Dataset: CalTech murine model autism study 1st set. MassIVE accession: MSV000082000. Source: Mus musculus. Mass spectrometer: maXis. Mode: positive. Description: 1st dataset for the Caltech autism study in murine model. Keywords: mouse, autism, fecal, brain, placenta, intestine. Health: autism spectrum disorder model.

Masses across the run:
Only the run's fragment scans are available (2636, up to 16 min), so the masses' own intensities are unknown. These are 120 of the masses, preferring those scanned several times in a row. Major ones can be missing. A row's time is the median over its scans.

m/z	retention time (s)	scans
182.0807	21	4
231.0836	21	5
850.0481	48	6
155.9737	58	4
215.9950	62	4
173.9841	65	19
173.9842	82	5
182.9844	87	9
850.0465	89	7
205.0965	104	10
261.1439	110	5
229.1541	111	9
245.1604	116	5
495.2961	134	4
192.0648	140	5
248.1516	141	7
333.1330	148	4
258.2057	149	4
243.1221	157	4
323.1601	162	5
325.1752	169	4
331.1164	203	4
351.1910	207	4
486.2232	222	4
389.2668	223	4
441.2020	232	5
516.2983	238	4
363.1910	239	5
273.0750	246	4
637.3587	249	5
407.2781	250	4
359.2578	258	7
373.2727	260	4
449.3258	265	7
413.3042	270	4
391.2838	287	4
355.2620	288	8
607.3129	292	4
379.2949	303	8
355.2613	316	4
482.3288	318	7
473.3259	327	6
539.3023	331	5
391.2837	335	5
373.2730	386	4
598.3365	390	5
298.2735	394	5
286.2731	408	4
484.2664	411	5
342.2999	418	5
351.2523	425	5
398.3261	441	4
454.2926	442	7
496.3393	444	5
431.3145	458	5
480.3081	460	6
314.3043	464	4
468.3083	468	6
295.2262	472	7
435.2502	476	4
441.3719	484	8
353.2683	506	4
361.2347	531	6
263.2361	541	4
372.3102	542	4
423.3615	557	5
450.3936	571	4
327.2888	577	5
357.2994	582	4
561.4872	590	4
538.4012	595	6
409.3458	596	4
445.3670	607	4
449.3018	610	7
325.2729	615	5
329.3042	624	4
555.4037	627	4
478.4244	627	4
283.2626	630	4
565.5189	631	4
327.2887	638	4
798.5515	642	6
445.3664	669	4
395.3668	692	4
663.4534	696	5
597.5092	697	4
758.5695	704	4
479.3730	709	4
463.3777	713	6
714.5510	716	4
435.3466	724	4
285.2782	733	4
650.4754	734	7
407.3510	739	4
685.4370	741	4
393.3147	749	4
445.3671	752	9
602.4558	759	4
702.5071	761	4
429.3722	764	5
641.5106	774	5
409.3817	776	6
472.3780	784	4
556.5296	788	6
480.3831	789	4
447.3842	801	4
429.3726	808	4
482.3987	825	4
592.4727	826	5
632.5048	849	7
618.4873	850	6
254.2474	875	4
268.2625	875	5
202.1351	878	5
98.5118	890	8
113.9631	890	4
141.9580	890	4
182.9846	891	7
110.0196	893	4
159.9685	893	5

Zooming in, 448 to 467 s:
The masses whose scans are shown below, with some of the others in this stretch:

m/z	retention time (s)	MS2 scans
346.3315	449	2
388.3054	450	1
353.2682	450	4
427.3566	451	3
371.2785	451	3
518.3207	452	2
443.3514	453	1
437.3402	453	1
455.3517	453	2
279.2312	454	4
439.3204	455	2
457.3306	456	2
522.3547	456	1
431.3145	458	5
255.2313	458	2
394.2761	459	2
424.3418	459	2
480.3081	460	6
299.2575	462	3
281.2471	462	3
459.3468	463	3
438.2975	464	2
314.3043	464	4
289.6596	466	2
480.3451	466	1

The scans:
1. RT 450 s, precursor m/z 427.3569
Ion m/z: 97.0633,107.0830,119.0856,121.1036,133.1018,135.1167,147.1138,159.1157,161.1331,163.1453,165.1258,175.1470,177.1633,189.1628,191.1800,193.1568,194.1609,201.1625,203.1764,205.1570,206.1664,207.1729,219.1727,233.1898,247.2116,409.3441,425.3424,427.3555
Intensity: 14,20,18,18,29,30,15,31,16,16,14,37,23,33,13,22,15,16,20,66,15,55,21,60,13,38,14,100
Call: Ion formula C29H47O2+; adduct and structure open. This scan alone may not settle the call.

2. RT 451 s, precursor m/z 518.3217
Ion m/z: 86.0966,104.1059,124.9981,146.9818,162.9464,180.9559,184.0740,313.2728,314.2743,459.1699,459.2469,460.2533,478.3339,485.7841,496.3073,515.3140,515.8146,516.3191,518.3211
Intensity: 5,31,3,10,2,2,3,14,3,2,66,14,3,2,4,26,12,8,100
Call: Losses from the precursor: C3H9N to 459.2469. Fragments: 459.2469 C21H41NaO7P+, 313.2728 C19H37O3+, 146.9818 C2H5NaO4P+, 104.1059 C5H14NO+. Probably LPC 16:0, C24H50NO7P, as [M+Na]+.

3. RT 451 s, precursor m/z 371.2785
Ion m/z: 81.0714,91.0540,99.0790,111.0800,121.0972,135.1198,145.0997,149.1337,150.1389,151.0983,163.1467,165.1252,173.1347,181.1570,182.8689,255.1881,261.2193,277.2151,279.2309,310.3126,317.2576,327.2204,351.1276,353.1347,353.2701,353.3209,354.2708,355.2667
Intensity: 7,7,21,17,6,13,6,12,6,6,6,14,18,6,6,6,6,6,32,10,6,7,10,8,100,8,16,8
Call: Ion formula C21H39O5+; adduct and structure open. This scan alone may not settle the call.

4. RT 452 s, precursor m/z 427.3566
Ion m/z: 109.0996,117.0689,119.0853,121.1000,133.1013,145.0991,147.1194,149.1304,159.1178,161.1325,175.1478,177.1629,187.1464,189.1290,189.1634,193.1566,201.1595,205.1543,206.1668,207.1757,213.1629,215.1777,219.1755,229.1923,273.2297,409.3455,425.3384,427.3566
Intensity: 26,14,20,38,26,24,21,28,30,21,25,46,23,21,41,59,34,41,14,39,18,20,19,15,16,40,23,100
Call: Losses from the precursor: H2O to 409.3455. Ion formula C29H47O2+; adduct and structure open. This scan alone may not settle the call.

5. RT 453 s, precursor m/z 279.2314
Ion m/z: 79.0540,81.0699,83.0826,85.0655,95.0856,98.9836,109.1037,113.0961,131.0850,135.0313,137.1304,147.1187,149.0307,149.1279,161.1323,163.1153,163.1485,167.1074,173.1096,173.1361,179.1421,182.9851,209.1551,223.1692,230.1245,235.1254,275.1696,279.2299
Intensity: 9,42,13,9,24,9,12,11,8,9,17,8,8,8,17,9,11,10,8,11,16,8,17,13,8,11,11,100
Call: Losses from the precursor: C4H8 to 223.1692. Assigned ions: 161.1323 C12H17+, 95.0856 C7H11+, 81.0699 C6H9+. Probably FA 18:3, C18H30O2, as [M+H]+.

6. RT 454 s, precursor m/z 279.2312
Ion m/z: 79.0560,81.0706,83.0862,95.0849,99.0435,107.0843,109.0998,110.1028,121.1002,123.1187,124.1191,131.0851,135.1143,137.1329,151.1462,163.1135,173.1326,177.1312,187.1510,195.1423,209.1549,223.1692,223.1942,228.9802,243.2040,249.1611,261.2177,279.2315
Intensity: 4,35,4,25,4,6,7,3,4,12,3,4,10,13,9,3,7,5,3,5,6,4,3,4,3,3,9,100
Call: Losses from the precursor: C4H8 to 223.1692. Ion formula C18H31O2+; adduct and structure open. This scan alone may not settle the call.

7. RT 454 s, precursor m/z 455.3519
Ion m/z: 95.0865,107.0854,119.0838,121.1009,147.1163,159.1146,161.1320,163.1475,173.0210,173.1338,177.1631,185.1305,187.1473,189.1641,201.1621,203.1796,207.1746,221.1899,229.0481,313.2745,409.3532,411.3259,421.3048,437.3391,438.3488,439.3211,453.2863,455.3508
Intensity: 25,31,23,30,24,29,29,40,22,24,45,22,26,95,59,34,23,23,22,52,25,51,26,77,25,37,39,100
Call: Assigned ions: 439.3211 C29H43O3+, 437.3391 C30H45O2+, 411.3259 C28H43O2+, 189.1641 C14H21+, 177.1631 C13H21+, 163.1475 C12H19+. C30H47O3+; most likely C30H46O3 as [M+H]+. No structure assigned. Class: Prenol lipids.

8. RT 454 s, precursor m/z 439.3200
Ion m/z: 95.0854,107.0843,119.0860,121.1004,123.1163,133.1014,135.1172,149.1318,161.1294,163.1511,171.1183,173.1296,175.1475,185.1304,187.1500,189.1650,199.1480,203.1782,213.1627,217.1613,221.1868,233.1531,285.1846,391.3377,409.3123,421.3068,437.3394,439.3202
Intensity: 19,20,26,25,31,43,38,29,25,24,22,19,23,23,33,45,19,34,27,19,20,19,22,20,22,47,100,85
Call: Assigned ions: 421.3068 C29H41O2+, 133.1014 C10H13+. Ion formula C29H43O3+; adduct and structure open.

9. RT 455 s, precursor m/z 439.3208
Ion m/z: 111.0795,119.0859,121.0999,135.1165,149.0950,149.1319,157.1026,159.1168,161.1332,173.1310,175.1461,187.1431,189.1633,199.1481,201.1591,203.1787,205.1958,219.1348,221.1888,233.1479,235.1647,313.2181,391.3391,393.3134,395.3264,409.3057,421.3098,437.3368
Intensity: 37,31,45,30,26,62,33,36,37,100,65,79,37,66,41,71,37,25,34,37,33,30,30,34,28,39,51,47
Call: Losses from the precursor: H2O to 421.3098. Fragments with one fitting formula: 159.1168 C12H15+, 149.1319 C11H17+, 135.1165 C10H15+, 119.0859 C9H11+. No confident formula. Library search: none.

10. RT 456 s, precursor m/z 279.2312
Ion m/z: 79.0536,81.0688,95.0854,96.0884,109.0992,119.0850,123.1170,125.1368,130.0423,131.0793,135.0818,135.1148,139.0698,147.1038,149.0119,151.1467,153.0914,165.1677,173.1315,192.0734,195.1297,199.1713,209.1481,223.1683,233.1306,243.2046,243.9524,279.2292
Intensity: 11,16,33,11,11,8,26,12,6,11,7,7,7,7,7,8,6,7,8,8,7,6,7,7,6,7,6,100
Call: Losses from the precursor: C4H8 to 223.1683. Fragments with one fitting formula: 123.1170 C9H15+, 119.0850 C9H11+, 95.0854 C7H11+, 79.0536 C6H7+. No confident formula. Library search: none.

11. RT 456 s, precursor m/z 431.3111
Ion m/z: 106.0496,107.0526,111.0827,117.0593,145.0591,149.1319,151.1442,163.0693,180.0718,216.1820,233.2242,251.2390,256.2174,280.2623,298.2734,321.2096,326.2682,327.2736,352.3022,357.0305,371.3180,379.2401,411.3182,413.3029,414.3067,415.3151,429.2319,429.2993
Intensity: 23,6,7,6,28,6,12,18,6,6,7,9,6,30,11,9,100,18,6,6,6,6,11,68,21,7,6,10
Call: Fragments with one fitting formula: 149.1319 C11H17+, 106.0496 C3H8NO3+. No confident formula. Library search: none.

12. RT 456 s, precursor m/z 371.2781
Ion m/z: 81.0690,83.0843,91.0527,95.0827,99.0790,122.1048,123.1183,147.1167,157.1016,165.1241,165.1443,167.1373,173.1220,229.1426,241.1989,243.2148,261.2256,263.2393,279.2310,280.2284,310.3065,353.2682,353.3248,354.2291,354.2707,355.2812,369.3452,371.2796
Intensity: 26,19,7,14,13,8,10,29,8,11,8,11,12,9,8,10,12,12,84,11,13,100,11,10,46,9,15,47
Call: Assigned ions: 353.2682 C21H37O4+, 279.2310 C18H31O2+. Ion formula C21H39O5+; adduct and structure open.

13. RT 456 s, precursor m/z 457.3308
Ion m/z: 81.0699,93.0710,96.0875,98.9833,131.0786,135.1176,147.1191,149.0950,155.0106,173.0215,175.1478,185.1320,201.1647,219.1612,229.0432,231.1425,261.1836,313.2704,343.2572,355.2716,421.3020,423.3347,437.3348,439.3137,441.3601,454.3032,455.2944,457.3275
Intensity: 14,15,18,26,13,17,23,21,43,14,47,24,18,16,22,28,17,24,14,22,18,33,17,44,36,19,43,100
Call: Assigned product ions: 261.1836 C17H25O2+, 185.1320 C14H17+, 175.1478 C13H19+, 149.0950 C10H13O+. Ion formula C29H45O4+; adduct and structure open. Some main peaks are unassigned, so the spectrum may be mixed.

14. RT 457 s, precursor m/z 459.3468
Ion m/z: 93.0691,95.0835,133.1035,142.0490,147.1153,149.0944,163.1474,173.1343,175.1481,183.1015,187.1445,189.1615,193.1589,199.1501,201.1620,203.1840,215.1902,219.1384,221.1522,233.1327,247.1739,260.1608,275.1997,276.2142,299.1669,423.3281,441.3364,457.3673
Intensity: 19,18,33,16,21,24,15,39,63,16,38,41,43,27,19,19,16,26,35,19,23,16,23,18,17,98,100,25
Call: Losses from the precursor: H2O to 441.3364. Assigned product ions: 441.3364 C29H45O3+, 221.1522 C14H21O2+, 193.1589 C13H21O+, 175.1481 C13H19+. Ion formula C29H47O4+; adduct and structure open.

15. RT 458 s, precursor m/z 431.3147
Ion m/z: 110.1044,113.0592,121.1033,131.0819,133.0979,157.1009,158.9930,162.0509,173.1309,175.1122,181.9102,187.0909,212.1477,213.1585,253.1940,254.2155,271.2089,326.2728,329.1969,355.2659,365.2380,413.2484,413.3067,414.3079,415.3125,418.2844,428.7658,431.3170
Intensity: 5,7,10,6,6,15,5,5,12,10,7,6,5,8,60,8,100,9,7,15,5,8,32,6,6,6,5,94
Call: Fragments with one fitting formula: 157.1009 C12H13+, 113.0592 C6H9O2+. No confident formula. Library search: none.

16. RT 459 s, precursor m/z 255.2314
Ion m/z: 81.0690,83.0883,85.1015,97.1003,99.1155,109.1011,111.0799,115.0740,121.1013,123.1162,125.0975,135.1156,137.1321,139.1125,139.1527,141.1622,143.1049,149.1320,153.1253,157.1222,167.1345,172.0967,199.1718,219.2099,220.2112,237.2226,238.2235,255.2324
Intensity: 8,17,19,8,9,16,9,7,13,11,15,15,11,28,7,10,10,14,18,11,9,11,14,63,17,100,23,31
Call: Losses from the precursor: 2 H2O to 219.2099. Fragment formulas: 219.2099 C16H27+, 135.1156 C10H15+, 109.1011 C8H13+, 85.1015 C6H13+. Ion formula C16H31O2+; adduct and structure open.

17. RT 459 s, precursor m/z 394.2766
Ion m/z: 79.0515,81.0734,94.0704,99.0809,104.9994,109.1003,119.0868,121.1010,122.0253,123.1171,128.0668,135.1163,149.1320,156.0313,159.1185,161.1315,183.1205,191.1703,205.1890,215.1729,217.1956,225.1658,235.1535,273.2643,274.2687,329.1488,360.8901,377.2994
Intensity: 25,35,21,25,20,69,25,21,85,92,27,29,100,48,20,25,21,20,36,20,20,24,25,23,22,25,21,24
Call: Peaks explained: 149.1320 C11H17+, 135.1163 C10H15+, 123.1171 C9H15+, 109.1003 C8H13+. Tentative composition C23H40NO2S+.

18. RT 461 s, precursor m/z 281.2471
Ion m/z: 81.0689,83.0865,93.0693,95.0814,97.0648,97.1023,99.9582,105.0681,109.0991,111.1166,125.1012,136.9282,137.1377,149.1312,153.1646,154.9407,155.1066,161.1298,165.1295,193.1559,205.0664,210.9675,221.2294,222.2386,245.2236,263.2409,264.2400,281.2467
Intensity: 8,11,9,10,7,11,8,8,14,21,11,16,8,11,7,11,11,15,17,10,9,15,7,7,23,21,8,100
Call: Peaks explained: 155.1066 C9H15O2+, 149.1312 C11H17+, 111.1166 C8H15+. Ion formula C18H33O2+; adduct and structure open.

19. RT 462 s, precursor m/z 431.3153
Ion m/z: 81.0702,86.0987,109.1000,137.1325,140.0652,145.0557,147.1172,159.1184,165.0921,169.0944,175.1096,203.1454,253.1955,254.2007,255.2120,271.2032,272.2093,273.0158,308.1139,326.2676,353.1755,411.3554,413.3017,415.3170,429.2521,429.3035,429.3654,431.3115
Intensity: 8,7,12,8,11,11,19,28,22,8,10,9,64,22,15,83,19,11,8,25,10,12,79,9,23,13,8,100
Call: Fragments with one fitting formula: 147.1172 C11H15+, 137.1325 C10H17+, 81.0702 C6H9+. No confident formula. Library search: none.

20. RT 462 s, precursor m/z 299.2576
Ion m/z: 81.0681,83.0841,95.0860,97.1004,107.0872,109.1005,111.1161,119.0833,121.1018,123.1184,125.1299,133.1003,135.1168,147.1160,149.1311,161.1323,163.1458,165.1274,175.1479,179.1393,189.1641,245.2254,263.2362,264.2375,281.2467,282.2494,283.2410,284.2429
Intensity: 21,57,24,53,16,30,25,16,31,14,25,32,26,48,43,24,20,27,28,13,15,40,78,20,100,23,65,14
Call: Losses from the precursor: H2O to 281.2467, 2 H2O to 263.2362, 3 H2O to 245.2254. Fragment formulas: 281.2467 C18H33O2+, 263.2362 C18H31O+, 245.2254 C18H29+, 149.1311 C11H17+, 147.1160 C11H15+, 97.1004 C7H13+. Ion formula C18H35O3+; adduct and structure open.

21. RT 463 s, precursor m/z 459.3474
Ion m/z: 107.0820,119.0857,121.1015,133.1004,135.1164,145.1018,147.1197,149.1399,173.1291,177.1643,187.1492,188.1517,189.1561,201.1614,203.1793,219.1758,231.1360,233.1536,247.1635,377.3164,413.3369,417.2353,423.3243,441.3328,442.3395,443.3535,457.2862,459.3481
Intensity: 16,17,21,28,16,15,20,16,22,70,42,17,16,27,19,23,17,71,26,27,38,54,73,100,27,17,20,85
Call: Losses from the precursor: 2 H2O to 423.3243. Ion formula C29H47O4+; adduct and structure open. This scan alone may not settle the call.

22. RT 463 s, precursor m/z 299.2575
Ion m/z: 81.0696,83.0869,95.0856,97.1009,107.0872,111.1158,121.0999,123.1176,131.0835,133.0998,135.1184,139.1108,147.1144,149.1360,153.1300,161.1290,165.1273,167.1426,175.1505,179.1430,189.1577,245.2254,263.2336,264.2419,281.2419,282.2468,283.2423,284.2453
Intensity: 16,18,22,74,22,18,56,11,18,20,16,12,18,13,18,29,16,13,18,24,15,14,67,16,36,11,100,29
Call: Losses from the precursor: 3 H2O to 245.2254. Fragments: 121.0999 C9H13+, 97.1009 C7H13+, 95.0856 C7H11+. Ion formula C18H35O3+; adduct and structure open. Some main peaks are unassigned, so the spectrum may be mixed.

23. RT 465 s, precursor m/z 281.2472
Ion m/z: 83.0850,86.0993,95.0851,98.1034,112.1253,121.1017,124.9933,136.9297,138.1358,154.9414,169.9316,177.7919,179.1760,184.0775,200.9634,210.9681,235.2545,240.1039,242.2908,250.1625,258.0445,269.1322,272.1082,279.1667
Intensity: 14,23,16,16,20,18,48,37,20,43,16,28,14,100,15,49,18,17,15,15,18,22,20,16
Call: Ion formula C18H33O2+; adduct and structure open. This scan alone may not settle the call. Some main peaks are unassigned, so the spectrum may be mixed.

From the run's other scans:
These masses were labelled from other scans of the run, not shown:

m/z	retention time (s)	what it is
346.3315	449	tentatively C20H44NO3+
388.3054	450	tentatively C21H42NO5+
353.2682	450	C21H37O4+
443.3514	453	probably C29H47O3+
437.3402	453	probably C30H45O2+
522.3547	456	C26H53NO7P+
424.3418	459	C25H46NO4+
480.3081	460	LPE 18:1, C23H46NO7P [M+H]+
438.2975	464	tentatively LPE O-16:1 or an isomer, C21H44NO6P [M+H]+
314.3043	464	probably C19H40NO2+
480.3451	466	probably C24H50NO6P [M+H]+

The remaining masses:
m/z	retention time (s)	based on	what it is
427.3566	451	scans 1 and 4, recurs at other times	probably C29H47O2+ (perhaps background, or a peak's tail)
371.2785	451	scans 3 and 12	probably C21H39O5+
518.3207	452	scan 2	likely LPC 16:0, C24H50NO7P [M+Na]+
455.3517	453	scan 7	probably C30H46O3 [M+H]+
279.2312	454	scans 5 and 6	likely FA 18:3, C18H30O2 [M+H]+
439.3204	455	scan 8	probably C29H43O3+
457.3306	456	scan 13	probably C29H45O4+ (the spectrum may be mixed)
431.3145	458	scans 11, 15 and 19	unassigned
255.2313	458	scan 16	probably C16H31O2+
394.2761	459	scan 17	tentatively C23H40NO2S+
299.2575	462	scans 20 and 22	C18H35O3+
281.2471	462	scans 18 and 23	probably C18H33O2+
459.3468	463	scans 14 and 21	probably C29H47O4+
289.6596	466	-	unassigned